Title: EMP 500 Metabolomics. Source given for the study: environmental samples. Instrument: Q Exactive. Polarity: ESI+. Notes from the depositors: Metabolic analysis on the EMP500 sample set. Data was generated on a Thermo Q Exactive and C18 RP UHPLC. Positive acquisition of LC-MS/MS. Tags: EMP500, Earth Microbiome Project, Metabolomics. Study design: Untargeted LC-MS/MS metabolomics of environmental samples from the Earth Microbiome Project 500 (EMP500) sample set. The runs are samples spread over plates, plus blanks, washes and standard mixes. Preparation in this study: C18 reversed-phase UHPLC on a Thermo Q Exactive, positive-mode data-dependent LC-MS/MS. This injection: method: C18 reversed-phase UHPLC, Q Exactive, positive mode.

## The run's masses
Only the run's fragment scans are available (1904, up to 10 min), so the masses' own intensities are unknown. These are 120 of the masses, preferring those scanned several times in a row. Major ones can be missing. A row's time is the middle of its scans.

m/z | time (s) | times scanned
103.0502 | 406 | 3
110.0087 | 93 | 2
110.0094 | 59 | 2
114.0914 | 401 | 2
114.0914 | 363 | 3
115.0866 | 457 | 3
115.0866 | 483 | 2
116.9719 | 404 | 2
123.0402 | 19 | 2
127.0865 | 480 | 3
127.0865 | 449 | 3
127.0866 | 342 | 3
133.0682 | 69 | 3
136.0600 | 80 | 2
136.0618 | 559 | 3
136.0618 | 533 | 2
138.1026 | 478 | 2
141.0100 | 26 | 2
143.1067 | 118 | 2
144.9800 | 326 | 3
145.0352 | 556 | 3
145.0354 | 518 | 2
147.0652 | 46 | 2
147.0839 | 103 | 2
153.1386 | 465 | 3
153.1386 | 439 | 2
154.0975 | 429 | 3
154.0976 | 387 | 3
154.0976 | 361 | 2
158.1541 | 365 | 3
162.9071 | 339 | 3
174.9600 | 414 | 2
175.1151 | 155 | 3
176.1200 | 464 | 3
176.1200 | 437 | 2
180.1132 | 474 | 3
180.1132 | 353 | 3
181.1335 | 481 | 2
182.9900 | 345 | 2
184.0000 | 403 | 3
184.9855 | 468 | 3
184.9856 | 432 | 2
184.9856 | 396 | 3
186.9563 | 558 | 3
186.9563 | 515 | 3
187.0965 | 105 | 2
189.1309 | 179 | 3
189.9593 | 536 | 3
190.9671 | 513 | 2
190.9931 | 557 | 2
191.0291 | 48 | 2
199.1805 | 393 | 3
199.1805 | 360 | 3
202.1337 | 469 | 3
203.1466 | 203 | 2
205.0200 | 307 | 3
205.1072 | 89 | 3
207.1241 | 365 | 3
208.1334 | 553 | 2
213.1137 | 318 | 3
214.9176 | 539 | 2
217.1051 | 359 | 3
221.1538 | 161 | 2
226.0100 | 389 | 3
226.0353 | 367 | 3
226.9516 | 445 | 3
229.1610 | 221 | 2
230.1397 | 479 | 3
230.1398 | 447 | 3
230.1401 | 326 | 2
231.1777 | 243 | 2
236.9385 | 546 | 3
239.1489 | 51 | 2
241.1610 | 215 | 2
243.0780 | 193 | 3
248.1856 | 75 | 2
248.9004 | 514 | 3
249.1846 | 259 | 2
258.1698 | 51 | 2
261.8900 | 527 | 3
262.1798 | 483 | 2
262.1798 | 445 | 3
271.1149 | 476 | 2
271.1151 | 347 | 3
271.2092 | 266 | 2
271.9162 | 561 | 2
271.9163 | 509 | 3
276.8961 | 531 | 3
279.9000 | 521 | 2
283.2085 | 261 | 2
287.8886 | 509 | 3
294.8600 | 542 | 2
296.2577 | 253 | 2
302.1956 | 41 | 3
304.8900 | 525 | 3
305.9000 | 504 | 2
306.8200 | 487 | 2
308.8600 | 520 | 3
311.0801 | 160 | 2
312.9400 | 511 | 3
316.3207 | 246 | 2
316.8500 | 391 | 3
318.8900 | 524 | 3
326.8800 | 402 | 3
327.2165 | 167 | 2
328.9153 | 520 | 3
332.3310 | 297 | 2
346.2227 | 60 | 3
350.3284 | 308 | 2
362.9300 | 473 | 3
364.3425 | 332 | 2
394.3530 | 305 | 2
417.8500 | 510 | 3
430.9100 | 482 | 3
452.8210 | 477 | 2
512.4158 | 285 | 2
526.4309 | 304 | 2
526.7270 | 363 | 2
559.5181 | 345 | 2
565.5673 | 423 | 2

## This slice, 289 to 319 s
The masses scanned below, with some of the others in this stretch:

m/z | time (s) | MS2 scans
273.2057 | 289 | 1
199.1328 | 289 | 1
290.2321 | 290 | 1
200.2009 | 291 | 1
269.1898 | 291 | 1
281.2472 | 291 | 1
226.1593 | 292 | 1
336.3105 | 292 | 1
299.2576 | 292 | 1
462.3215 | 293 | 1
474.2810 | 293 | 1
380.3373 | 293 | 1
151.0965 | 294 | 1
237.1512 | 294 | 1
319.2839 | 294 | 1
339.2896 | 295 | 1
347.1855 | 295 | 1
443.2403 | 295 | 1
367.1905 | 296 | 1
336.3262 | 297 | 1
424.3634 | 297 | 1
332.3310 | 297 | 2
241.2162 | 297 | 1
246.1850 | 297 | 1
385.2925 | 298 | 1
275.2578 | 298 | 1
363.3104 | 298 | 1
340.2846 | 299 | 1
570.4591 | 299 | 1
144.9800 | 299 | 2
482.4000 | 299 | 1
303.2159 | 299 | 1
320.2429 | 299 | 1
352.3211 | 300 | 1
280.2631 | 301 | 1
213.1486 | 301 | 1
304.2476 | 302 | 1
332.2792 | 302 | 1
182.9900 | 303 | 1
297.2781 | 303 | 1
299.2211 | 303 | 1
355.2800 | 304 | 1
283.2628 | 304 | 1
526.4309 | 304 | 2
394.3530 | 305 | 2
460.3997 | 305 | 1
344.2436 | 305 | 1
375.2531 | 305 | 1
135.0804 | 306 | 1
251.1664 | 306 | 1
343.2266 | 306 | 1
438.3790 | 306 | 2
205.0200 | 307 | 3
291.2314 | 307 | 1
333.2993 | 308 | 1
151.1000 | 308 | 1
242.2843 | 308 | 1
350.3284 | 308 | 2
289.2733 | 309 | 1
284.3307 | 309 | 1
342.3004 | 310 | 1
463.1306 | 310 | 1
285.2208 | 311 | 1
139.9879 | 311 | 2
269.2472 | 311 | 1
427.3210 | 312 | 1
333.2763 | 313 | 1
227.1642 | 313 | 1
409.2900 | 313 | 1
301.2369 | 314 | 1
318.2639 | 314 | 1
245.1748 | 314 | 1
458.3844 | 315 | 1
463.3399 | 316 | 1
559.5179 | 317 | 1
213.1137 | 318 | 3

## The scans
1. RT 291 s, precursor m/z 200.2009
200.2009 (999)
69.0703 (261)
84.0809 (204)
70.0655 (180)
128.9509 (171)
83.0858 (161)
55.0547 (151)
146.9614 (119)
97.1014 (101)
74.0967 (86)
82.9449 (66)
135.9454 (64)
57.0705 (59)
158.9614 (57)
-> Likely formula C12H25NO ([M+H]+, ion C12H26NO+).
Assigned peaks: m/z 200.2009 precursor; m/z 97.1014 C7H13+; m/z 84.0809 C5H10N+; m/z 83.0858 C6H11+; m/z 74.0967 C4H12N+; m/z 70.0655 C4H8N+; m/z 69.0703 C5H9+; m/z 57.0705 C4H9+; m/z 55.0547 C4H7+

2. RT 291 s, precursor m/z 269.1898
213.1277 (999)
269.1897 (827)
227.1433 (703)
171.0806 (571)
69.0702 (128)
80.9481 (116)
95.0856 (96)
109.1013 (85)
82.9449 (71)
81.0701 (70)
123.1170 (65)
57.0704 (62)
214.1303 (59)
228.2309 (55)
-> Ion formula C19H25O+; adduct and structure open.
Assigned peaks: m/z 269.1897 precursor; m/z 227.1433 C16H19O+; m/z 213.1277 C15H17O+; m/z 171.0806 C12H11O+; m/z 123.1170 C9H15+; m/z 109.1013 C8H13+; m/z 95.0856 C7H11+; m/z 81.0701 C6H9+; m/z 69.0702 C5H9+; m/z 57.0704 C4H9+
Possible structures for C19H24O [M+H]+ (probability): CC1CCCC2(C)C1=CC(=O)c1cc(C(C)C)ccc12 10%; something else 90%

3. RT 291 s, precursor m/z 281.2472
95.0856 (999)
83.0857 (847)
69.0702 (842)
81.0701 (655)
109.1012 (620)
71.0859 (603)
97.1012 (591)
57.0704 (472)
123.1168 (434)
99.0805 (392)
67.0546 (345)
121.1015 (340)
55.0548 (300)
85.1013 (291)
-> Ion formula C18H33O2+; adduct and structure open. Likely class: Fatty Acyls.
Assigned peaks: m/z 123.1168 C9H15+; m/z 121.1015 C9H13+; m/z 109.1012 C8H13+; m/z 99.0805 C6H11O+; m/z 97.1012 C7H13+; m/z 95.0856 C7H11+; m/z 85.1013 C6H13+; m/z 83.0857 C6H11+; m/z 81.0701 C6H9+; m/z 71.0859 C5H11+; m/z 69.0702 C5H9+; m/z 67.0546 C5H7+; m/z 57.0704 C4H9+; m/z 55.0548 C4H7+

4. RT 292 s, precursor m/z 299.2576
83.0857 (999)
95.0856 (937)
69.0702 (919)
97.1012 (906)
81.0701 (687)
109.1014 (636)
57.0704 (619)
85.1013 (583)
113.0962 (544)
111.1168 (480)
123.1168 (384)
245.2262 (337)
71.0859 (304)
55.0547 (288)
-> Ion formula C18H35O3+; adduct and structure open.
Assigned peaks: m/z 245.2262 C18H29+; m/z 123.1168 C9H15+; m/z 113.0962 C7H13O+; m/z 111.1168 C8H15+; m/z 109.1014 C8H13+; m/z 97.1012 C7H13+; m/z 95.0856 C7H11+; m/z 85.1013 C6H13+; m/z 83.0857 C6H11+; m/z 81.0701 C6H9+; m/z 71.0859 C5H11+; m/z 69.0702 C5H9+; m/z 57.0704 C4H9+; m/z 55.0547 C4H7+

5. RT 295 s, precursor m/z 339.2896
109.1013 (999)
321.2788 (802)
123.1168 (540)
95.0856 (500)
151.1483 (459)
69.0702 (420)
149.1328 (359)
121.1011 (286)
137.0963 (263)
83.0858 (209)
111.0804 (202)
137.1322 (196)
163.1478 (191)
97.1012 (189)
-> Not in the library, but it fragments like FA 18:2;O offset by +42.0470 = +C3H6. Formula C21H38O3, [M+H]+. The formula is firmer than the structure.
Assigned peaks: m/z 321.2788 C21H37O2+; m/z 163.1478 C12H19+; m/z 151.1483 C11H19+; m/z 149.1328 C11H17+; m/z 137.1322 C10H17+; m/z 123.1168 C9H15+; m/z 121.1011 C9H13+; m/z 111.0804 C7H11O+; m/z 109.1013 C8H13+; m/z 97.1012 C7H13+; m/z 95.0856 C7H11+; m/z 83.0858 C6H11+; m/z 69.0702 C5H9+

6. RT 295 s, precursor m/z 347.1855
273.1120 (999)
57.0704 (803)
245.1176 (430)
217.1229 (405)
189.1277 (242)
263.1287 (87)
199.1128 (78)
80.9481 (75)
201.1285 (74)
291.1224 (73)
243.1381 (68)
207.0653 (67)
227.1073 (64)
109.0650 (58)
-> Ion formula C20H27O5+; adduct and structure open.
Assigned peaks: m/z 291.1224 C16H19O5+; m/z 273.1120 C16H17O4+; m/z 263.1287 C15H19O4+; m/z 245.1176 C15H17O3+; m/z 243.1381 C16H19O2+; m/z 227.1073 C15H15O2+; m/z 217.1229 C14H17O2+; m/z 207.0653 C11H11O4+; m/z 201.1285 C14H17O+; m/z 199.1128 C14H15O+; m/z 189.1277 C13H17O+; m/z 109.0650 C7H9O+; m/z 57.0704 C4H9+

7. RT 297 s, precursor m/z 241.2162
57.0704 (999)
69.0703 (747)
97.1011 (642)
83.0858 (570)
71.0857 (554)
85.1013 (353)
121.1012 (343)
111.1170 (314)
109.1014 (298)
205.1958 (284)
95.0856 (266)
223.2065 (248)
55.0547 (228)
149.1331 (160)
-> Ion formula C15H29O2+; adduct and structure open.
Assigned peaks: m/z 223.2065 C15H27O+; m/z 205.1958 C15H25+; m/z 121.1012 C9H13+; m/z 111.1170 C8H15+; m/z 109.1014 C8H13+; m/z 97.1011 C7H13+; m/z 95.0856 C7H11+; m/z 85.1013 C6H13+; m/z 83.0858 C6H11+; m/z 71.0857 C5H11+; m/z 69.0703 C5H9+; m/z 57.0704 C4H9+; m/z 55.0547 C4H7+

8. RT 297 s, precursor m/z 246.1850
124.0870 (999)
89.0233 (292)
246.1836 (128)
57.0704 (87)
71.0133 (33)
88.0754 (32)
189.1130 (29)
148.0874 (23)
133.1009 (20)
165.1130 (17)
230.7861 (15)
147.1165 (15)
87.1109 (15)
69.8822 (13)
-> By mass alone: 57.0704 C4H9+.

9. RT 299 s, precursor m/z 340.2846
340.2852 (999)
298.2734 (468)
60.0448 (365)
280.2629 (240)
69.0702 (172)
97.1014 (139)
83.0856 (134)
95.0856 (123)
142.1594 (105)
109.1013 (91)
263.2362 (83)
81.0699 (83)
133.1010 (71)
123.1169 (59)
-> Likely formula C20H37NO3 ([M+H]+, ion C20H38NO3+). Likely class: Fatty Acyls.
Assigned peaks: m/z 340.2852 precursor; m/z 298.2734 C18H36NO2+; m/z 280.2629 C18H34NO+; m/z 263.2362 C18H31O+; m/z 142.1594 C9H20N+; m/z 133.1010 C10H13+; m/z 123.1169 C9H15+; m/z 109.1013 C8H13+; m/z 97.1014 C7H13+; m/z 95.0856 C7H11+; m/z 83.0856 C6H11+; m/z 81.0699 C6H9+; m/z 69.0702 C5H9+; m/z 60.0448 C2H6NO+

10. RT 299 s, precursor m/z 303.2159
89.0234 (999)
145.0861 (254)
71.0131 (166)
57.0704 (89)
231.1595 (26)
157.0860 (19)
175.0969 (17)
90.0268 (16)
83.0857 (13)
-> Tentatively dibutyl 2-butoxybutanedioate, CCCCOC(=O)CC(OCCCC)C(=O)OCCCC (C16H30O5, [M+H]+).
Assigned peaks: m/z 145.0861 C7H13O3+; m/z 89.0234 C3H5O3+; m/z 71.0131 C3H3O2+; m/z 57.0704 C4H9+
Possible structures for C16H30O5 [M+H]+ (probability): dibutyl 2-butoxybutanedioate, CCCCOC(=O)CC(OCCCC)C(=O)OCCCC 60%; bis(2-methylpropyl) 2-(2-methylpropoxy)butanedioate, CC(C)COC(=O)CC(OCC(C)C)C(=O)OCC(C)C 9%; something else 31%

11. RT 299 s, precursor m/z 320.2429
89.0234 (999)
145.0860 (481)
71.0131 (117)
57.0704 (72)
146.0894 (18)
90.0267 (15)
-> Comes out with scan 10, and together they fit one molecule, C16H30O5, as [M+H]+ there and [M+NH4]+ here. So this ion is probably C16H34NO5+.
Assigned peaks: m/z 145.0860 C7H13O3+; m/z 89.0234 C3H5O3+; m/z 71.0131 C3H3O2+; m/z 57.0704 C4H9+

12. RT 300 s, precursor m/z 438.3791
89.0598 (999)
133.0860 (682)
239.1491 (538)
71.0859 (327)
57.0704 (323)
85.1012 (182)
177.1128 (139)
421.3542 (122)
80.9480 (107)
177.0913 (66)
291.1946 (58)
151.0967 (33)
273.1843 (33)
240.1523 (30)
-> Likely formula C23H48O6 ([M+NH4]+, ion C23H52NO6+).
Assigned peaks: m/z 421.3542 C23H49O6+; m/z 239.1491 C10H23O6+; m/z 85.1012 C6H13+; m/z 71.0859 C5H11+; m/z 57.0704 C4H9+

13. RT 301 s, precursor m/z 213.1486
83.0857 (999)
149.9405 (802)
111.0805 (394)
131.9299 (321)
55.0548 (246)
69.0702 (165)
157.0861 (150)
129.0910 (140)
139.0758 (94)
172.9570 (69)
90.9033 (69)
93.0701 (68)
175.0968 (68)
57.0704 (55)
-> Ion formula C12H21O3+; adduct and structure open.
Assigned peaks: m/z 157.0861 C8H13O3+; m/z 139.0758 C8H11O2+; m/z 129.0910 C7H13O2+; m/z 111.0805 C7H11O+; m/z 93.0701 C7H9+; m/z 83.0857 C6H11+; m/z 69.0702 C5H9+; m/z 57.0704 C4H9+; m/z 55.0548 C4H7+

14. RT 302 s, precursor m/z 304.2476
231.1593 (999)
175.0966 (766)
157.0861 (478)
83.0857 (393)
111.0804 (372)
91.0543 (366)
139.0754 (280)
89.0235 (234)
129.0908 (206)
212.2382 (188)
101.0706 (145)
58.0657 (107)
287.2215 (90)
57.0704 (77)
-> Ion formula C16H34NO4+; adduct and structure open.
Assigned peaks: m/z 287.2215 C16H31O4+; m/z 231.1593 C12H23O4+; m/z 212.2382 C14H30N+; m/z 175.0966 C8H15O4+; m/z 157.0861 C8H13O3+; m/z 139.0754 C8H11O2+; m/z 129.0908 C7H13O2+; m/z 111.0804 C7H11O+; m/z 91.0543 C7H7+; m/z 89.0235 C3H5O3+; m/z 83.0857 C6H11+; m/z 57.0704 C4H9+

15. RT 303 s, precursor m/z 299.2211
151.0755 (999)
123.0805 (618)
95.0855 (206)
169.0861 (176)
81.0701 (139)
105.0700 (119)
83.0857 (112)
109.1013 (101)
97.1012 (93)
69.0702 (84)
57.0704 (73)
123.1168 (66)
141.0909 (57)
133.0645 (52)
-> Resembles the [M+H]+ spectrum of Dibutyl nonanedioate (CCCCOC(=O)CCCCCCCC(=O)OCCCC, m/z 301.2373); the precursor differs by -H2. Likely C17H30O4, observed as [M+H]+. The scaffold is a hypothesis.
Assigned peaks: m/z 169.0861 C9H13O3+; m/z 151.0755 C9H11O2+; m/z 141.0909 C8H13O2+; m/z 133.0645 C9H9O+; m/z 123.1168 C9H15+; m/z 123.0805 C8H11O+; m/z 109.1013 C8H13+; m/z 105.0700 C8H9+; m/z 97.1012 C7H13+; m/z 95.0855 C7H11+; m/z 83.0857 C6H11+; m/z 81.0701 C6H9+; m/z 69.0702 C5H9+; m/z 57.0704 C4H9+

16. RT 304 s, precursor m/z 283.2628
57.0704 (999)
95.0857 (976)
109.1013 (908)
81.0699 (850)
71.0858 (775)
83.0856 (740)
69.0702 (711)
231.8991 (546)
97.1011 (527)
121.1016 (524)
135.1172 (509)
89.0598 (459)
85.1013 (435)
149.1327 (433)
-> C18H34O2, [M+H]+: FA 18:1 or an isomer (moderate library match).
Assigned peaks: m/z 149.1327 C11H17+; m/z 135.1172 C10H15+; m/z 121.1016 C9H13+; m/z 109.1013 C8H13+; m/z 97.1011 C7H13+; m/z 95.0857 C7H11+; m/z 85.1013 C6H13+; m/z 83.0856 C6H11+; m/z 81.0699 C6H9+; m/z 71.0858 C5H11+; m/z 69.0702 C5H9+; m/z 57.0704 C4H9+

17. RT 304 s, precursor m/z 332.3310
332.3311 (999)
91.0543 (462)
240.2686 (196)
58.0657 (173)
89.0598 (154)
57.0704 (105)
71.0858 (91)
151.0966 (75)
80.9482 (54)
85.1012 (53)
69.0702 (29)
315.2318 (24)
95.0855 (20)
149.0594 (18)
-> Benzyl-dimethyl-tetradecylammonium, CCCCCCCCCCCCCC[N+](C)(C)Cc1ccccc1 or a close isomer (C23H42N, [M]+). Likely class: Benzene and substituted derivatives.
Assigned peaks: m/z 332.3311 precursor; m/z 240.2686 C16H34N+; m/z 95.0855 C7H11+; m/z 91.0543 C7H7+; m/z 85.1012 C6H13+; m/z 71.0858 C5H11+; m/z 69.0702 C5H9+; m/z 58.0657 C3H8N+; m/z 57.0704 C4H9+

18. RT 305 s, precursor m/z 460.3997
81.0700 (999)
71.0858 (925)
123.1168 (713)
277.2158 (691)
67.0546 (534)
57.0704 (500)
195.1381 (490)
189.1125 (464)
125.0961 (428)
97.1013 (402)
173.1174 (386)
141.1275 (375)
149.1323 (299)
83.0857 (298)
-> Tentative composition C26H54NO5+. Another ion of the same compound would help confirm this.
Assigned peaks: m/z 195.1381 C12H19O2+; m/z 189.1125 C9H17O4+; m/z 173.1174 C9H17O3+; m/z 149.1323 C11H17+; m/z 141.1275 C9H17O+; m/z 125.0961 C8H13O+; m/z 123.1168 C9H15+; m/z 97.1013 C7H13+; m/z 83.0857 C6H11+; m/z 81.0700 C6H9+; m/z 71.0858 C5H11+; m/z 67.0546 C5H7+; m/z 57.0704 C4H9+

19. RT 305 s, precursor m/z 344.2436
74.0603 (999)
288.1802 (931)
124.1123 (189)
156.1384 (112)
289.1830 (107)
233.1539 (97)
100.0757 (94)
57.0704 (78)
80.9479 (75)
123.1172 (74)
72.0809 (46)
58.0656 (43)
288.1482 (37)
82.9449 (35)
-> Likely formula C18H33NO5 ([M+H]+, ion C18H34NO5+).
Assigned peaks: m/z 288.1802 C14H26NO5+; m/z 233.1539 C15H21O2+; m/z 156.1384 C9H18NO+; m/z 124.1123 C8H14N+; m/z 123.1172 C9H15+; m/z 100.0757 C5H10NO+; m/z 74.0603 C3H8NO+; m/z 72.0809 C4H10N+; m/z 58.0656 C3H8N+; m/z 57.0704 C4H9+

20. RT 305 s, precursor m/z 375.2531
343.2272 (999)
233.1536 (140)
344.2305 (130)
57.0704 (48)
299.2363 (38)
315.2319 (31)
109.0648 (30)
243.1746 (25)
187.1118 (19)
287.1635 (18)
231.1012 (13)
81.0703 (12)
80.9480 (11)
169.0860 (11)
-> Likely formula C23H34O4 ([M+H]+, ion C23H35O4+). Likely class: Organooxygen compounds.
Assigned peaks: m/z 343.2272 C22H31O3+; m/z 233.1536 C15H21O2+; m/z 57.0704 C4H9+
Possible structures for C23H34O4 [M+H]+ (probability): COC(=O)C1CCCCC1C(=O)c1cc(C(C)(C)C)c(O)c(C(C)(C)C)c1 (in silico) 10%; something else 90%

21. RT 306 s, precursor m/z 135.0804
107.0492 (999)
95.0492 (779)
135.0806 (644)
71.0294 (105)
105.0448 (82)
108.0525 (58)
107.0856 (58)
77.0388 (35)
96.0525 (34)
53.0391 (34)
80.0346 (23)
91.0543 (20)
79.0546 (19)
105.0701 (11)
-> Ion formula C9H11O+; adduct and structure open.
Assigned peaks: m/z 135.0806 precursor; m/z 107.0856 C8H11+; m/z 107.0492 C7H7O+; m/z 95.0492 C6H7O+

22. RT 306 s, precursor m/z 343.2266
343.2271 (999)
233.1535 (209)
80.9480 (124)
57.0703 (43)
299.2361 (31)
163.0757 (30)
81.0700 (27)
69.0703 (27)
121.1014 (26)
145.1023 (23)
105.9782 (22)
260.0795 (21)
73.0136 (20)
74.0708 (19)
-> Tentative composition C22H31O3+. May be an in-source fragment.
Assigned peaks: m/z 343.2271 precursor; m/z 299.2361 C21H31O+; m/z 233.1535 C15H21O2+; m/z 163.0757 C10H11O2+; m/z 145.1023 C11H13+; m/z 121.1014 C9H13+; m/z 81.0700 C6H9+; m/z 69.0703 C5H9+; m/z 57.0703 C4H9+

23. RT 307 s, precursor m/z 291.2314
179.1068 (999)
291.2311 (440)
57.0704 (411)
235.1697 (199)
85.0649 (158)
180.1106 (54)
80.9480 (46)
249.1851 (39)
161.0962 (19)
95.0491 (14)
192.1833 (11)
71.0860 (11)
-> Likely formula C19H30O2 ([M+H]+, ion C19H31O2+).
Assigned peaks: m/z 291.2311 precursor; m/z 235.1697 C15H23O2+; m/z 179.1068 C11H15O2+; m/z 85.0649 C5H9O+; m/z 57.0704 C4H9+
Possible structures for C19H30O2 [M+H]+ (probability): 1-(3,5-ditert-butyl-4-hydroxyphenyl)pentan-1-one, CCCCC(=O)c1cc(C(C)(C)C)c(O)c(C(C)(C)C)c1 10%; something else 90%

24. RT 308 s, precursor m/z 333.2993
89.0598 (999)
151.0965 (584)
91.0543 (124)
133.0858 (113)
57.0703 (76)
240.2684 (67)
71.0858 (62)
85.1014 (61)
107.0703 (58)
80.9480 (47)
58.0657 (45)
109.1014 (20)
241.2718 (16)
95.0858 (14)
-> [M+H]+ of C19H40O4; a weak lead is 2-[2-(2-tridecoxyethoxy)ethoxy]ethanol, CCCCCCCCCCCCCOCCOCCOCCO or something close to it.
Assigned peaks: m/z 151.0965 C6H15O4+; m/z 107.0703 C4H11O3+; m/z 91.0543 C7H7+; m/z 85.1014 C6H13+; m/z 71.0858 C5H11+; m/z 57.0703 C4H9+

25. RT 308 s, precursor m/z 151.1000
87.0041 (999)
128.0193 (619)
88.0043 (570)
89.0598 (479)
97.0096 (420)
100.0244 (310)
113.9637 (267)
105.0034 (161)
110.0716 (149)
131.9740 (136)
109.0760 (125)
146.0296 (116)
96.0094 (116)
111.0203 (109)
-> Unassigned.

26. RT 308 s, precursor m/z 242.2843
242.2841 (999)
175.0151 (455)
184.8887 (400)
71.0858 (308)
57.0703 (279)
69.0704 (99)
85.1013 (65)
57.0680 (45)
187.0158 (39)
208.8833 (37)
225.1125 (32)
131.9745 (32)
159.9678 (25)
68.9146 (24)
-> Ion formula C16H36N+; adduct and structure open.

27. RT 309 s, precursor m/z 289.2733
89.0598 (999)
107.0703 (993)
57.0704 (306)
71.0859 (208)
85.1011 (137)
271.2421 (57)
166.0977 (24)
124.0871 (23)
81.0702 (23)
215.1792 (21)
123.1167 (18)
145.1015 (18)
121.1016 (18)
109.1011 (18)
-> Likely formula C17H36O3 ([M+H]+, ion C17H37O3+).
Assigned peaks: m/z 107.0703 C4H11O3+; m/z 85.1011 C6H13+; m/z 71.0859 C5H11+; m/z 57.0704 C4H9+
Possible structures for C17H36O3 [M+H]+ (probability): 2-(2-tridecoxyethoxy)ethanol, CCCCCCCCCCCCCOCCOCCO 27%; something else 73%

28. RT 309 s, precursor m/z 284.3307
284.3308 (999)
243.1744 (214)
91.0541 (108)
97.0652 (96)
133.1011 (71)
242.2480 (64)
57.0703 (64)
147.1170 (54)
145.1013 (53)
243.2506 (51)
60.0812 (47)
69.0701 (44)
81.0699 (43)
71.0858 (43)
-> Ion formula C19H42N+; adduct and structure open. A better scan would help confirm this.

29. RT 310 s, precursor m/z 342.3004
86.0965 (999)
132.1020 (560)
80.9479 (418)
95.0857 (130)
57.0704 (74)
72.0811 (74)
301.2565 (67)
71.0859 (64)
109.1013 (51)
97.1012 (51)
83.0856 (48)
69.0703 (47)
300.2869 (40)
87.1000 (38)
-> [M+H]+ of C20H39NO3; a weak lead is Leu-C14:0, CCCCCCCCCCCCCC(=O)NC(CC(C)C)C(=O)O or something close to it.
Assigned peaks: m/z 132.1020 C6H14NO2+; m/z 109.1013 C8H13+; m/z 97.1012 C7H13+; m/z 95.0857 C7H11+; m/z 86.0965 C5H12N+; m/z 83.0856 C6H11+; m/z 72.0811 C4H10N+; m/z 71.0859 C5H11+; m/z 69.0703 C5H9+; m/z 57.0704 C4H9+

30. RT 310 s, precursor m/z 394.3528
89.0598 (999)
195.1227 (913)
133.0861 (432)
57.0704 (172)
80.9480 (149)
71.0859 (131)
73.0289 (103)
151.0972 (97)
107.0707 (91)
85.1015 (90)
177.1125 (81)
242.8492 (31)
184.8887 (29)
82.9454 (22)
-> Likely formula C21H44O5 ([M+NH4]+, ion C21H48NO5+).
Assigned peaks: m/z 195.1227 C8H19O5+; m/z 151.0972 C6H15O4+; m/z 107.0707 C4H11O3+; m/z 85.1015 C6H13+; m/z 73.0289 C3H5O2+; m/z 71.0859 C5H11+; m/z 57.0704 C4H9+

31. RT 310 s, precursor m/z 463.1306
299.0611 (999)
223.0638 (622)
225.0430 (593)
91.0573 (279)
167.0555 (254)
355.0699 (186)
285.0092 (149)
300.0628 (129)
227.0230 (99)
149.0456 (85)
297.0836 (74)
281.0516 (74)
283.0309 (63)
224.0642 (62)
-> Likely siloxane background ion.

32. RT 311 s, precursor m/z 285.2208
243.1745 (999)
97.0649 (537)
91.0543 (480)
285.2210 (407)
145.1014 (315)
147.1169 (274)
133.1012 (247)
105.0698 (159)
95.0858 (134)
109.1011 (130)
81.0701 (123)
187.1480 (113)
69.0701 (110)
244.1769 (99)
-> Ion formula C20H29O+; adduct and structure open.
Assigned peaks: m/z 285.2210 precursor; m/z 243.1745 C17H23O+; m/z 187.1480 C14H19+; m/z 147.1169 C11H15+; m/z 145.1014 C11H13+; m/z 133.1012 C10H13+; m/z 109.1011 C8H13+; m/z 105.0698 C8H9+; m/z 97.0649 C6H9O+; m/z 95.0858 C7H11+; m/z 91.0543 C7H7+; m/z 81.0701 C6H9+; m/z 69.0701 C5H9+

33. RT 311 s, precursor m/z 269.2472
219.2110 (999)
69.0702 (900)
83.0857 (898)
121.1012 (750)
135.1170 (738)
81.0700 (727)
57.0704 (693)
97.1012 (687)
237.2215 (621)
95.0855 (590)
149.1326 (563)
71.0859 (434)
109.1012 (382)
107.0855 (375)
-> Ion formula C17H33O2+; adduct and structure open.
Assigned peaks: m/z 237.2215 C16H29O+; m/z 219.2110 C16H27+; m/z 135.1170 C10H15+; m/z 121.1012 C9H13+; m/z 109.1012 C8H13+; m/z 107.0855 C8H11+; m/z 97.1012 C7H13+; m/z 95.0855 C7H11+; m/z 83.0857 C6H11+; m/z 81.0700 C6H9+; m/z 71.0859 C5H11+; m/z 69.0702 C5H9+; m/z 57.0704 C4H9+
Possible structures for C17H34O3 [M+H-H2O]+ (probability): methyl 7-hydroxyhexadecanoate, CCCCCCCCCC(O)CCCCCC(=O)OC 7%; methyl 10-hydroxyhexadecanoate, CCCCCCC(O)CCCCCCCCC(=O)OC 7%; methyl 8-hydroxyhexadecanoate, CCCCCCCCC(O)CCCCCCC(=O)OC 6%; methyl 6-hydroxyhexadecanoate, CCCCCCCCCCC(O)CCCCC(=O)OC 5%; methyl 9-hydroxyhexadecanoate, CCCCCCCC(O)CCCCCCCC(=O)OC 3%; something else 72%

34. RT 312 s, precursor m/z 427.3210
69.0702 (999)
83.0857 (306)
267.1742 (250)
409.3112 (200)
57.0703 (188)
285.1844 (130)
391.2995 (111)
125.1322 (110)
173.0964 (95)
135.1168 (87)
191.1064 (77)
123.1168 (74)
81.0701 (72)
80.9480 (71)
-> Ion formula C28H43O3+; adduct and structure open.
Assigned peaks: m/z 409.3112 C28H41O2+; m/z 391.2995 C28H39O+; m/z 285.1844 C19H25O2+; m/z 267.1742 C19H23O+; m/z 191.1064 C12H15O2+; m/z 173.0964 C12H13O+; m/z 135.1168 C10H15+; m/z 125.1322 C9H17+; m/z 123.1168 C9H15+; m/z 83.0857 C6H11+; m/z 81.0701 C6H9+; m/z 69.0702 C5H9+; m/z 57.0703 C4H9+

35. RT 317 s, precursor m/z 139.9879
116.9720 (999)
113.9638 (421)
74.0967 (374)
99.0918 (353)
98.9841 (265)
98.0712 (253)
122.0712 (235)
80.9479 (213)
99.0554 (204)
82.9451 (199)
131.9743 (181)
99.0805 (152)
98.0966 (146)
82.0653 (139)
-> Likely inorganic or metal-containing ion. A better scan would help confirm this.

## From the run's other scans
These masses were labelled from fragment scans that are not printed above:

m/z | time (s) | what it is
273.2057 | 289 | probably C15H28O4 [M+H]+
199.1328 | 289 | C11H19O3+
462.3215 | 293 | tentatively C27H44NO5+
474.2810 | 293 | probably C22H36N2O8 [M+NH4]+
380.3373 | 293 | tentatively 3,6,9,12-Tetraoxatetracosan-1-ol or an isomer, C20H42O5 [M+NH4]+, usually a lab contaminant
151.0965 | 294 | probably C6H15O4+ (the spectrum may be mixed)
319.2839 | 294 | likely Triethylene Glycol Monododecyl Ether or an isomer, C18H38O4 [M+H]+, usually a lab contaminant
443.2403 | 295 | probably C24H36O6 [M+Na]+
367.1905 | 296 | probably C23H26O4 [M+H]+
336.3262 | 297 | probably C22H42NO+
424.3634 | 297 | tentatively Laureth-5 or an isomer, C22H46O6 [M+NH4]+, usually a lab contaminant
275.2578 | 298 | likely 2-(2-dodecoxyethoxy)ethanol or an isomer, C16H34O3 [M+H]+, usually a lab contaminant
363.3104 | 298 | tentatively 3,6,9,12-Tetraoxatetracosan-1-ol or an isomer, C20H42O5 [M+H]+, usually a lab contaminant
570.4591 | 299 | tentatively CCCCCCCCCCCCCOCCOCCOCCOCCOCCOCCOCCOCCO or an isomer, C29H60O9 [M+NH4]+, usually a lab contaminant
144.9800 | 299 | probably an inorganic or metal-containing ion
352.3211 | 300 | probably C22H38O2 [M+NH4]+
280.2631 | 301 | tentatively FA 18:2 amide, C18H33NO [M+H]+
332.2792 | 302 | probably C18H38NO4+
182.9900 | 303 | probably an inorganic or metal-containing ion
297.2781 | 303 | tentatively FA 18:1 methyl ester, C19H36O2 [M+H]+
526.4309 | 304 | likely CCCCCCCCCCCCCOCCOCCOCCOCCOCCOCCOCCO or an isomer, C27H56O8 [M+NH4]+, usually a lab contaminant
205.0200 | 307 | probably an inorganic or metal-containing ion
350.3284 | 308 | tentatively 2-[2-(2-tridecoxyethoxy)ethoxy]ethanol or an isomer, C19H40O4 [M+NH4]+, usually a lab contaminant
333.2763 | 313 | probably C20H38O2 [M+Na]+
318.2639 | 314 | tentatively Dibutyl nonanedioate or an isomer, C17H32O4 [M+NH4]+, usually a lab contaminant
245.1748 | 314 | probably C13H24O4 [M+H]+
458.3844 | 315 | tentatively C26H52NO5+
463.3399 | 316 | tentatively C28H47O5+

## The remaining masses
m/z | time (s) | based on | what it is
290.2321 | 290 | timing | probably [M+NH4]+ of the molecule that gives 273.2057 (C15H28O4)
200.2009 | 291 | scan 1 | probably C12H25NO [M+H]+
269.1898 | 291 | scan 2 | C19H25O+
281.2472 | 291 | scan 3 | C18H33O2+
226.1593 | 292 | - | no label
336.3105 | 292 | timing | probably [M+NH4]+ of the molecule that gives 319.2839 (likely Triethylene Glycol Monododecyl Ether or an isomer), usually a lab contaminant
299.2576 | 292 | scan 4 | C18H35O3+
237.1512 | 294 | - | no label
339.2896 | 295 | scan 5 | probably C21H38O3 [M+H]+
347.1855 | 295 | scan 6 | C20H27O5+
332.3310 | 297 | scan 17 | Benzyl-dimethyl-tetradecylammonium or an isomer, C23H42N [M]+, usually a lab contaminant
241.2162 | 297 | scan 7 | C15H29O2+
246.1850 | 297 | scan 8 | no label
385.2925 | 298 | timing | probably [M+Na]+ of the molecule that gives 363.3104 (tentatively 3,6,9,12-Tetraoxatetracosan-1-ol or an isomer), usually a lab contaminant
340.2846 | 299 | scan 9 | probably C20H37NO3 [M+H]+
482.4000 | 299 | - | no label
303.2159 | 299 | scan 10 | tentatively dibutyl 2-butoxybutanedioate, C16H30O5 [M+H]+, usually a lab contaminant
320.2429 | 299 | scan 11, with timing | probably [M+NH4]+ of the molecule that gives 303.2159 (tentatively dibutyl 2-butoxybutanedioate), usually a lab contaminant
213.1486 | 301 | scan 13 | C12H21O3+
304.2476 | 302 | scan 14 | C16H34NO4+
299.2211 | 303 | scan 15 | probably C17H30O4 [M+H]+
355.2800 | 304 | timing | probably [M+Na]+ of the molecule that gives 333.2993 (tentatively 2-[2-(2-tridecoxyethoxy)ethoxy]ethanol or an isomer), usually a lab contaminant
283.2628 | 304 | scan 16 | tentatively FA 18:1 or an isomer, C18H34O2 [M+H]+
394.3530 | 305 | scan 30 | probably C21H44O5 [M+NH4]+
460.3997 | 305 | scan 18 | tentatively C26H54NO5+
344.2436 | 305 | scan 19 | probably C18H33NO5 [M+H]+
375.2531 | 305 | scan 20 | probably C23H34O4 [M+H]+
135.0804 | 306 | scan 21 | C9H11O+
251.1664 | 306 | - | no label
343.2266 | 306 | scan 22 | tentatively C22H31O3+
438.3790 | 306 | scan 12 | probably C23H48O6 [M+NH4]+
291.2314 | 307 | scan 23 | probably C19H30O2 [M+H]+
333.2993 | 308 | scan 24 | tentatively 2-[2-(2-tridecoxyethoxy)ethoxy]ethanol or an isomer, C19H40O4 [M+H]+, usually a lab contaminant
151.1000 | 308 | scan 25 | no label
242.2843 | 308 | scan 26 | probably C16H36N+
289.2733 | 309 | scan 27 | probably C17H36O3 [M+H]+
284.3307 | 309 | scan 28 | probably C19H42N+
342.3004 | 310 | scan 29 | tentatively Leu-C14:0 or an isomer, C20H39NO3 [M+H]+
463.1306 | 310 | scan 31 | probably a siloxane background ion
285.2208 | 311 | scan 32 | C20H29O+
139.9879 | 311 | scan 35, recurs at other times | probably an inorganic or metal-containing ion (perhaps background, or a peak's tail)
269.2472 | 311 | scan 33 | C17H33O2+
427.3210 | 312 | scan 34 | C28H43O3+
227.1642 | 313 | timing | probably [M+H-H2O]+ of the molecule that gives 245.1748 (C13H24O4)
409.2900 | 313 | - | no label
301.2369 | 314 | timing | probably [M+H]+ of the molecule that gives 318.2639 (tentatively Dibutyl nonanedioate or an isomer), usually a lab contaminant
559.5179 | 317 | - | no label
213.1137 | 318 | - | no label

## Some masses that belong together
- At 289 s, 2 masses probably come from one molecule, C15H28O4: 273.2057 [M+H]+ and 290.2321 [M+NH4]+.
- At 294 s, 2 masses probably come from one molecule, likely Triethylene Glycol Monododecyl Ether or an isomer (C18H38O4), usually a lab contaminant: 319.2839 [M+H]+ and 336.3105 [M+NH4]+.
- At 298 s, 2 masses probably come from one molecule, tentatively 3,6,9,12-Tetraoxatetracosan-1-ol or an isomer (C20H42O5), usually a lab contaminant: 363.3104 [M+H]+ and 385.2925 [M+Na]+.
- At 299 s, 2 masses probably come from one molecule, tentatively dibutyl 2-butoxybutanedioate (C16H30O5), usually a lab contaminant: 303.2159 [M+H]+ and 320.2429 [M+NH4]+.
- At 308 s, 2 masses probably come from one molecule, tentatively 2-[2-(2-tridecoxyethoxy)ethoxy]ethanol or an isomer (C19H40O4), usually a lab contaminant: 333.2993 [M+H]+ and 355.2800 [M+Na]+.
- At 314 s, 2 masses probably come from one molecule, tentatively Dibutyl nonanedioate or an isomer (C17H32O4), usually a lab contaminant: 318.2639 [M+NH4]+ and 301.2369 [M+H]+.
- At 314 s, 2 masses probably come from one molecule, C13H24O4: 245.1748 [M+H]+ and 227.1642 [M+H-H2O]+.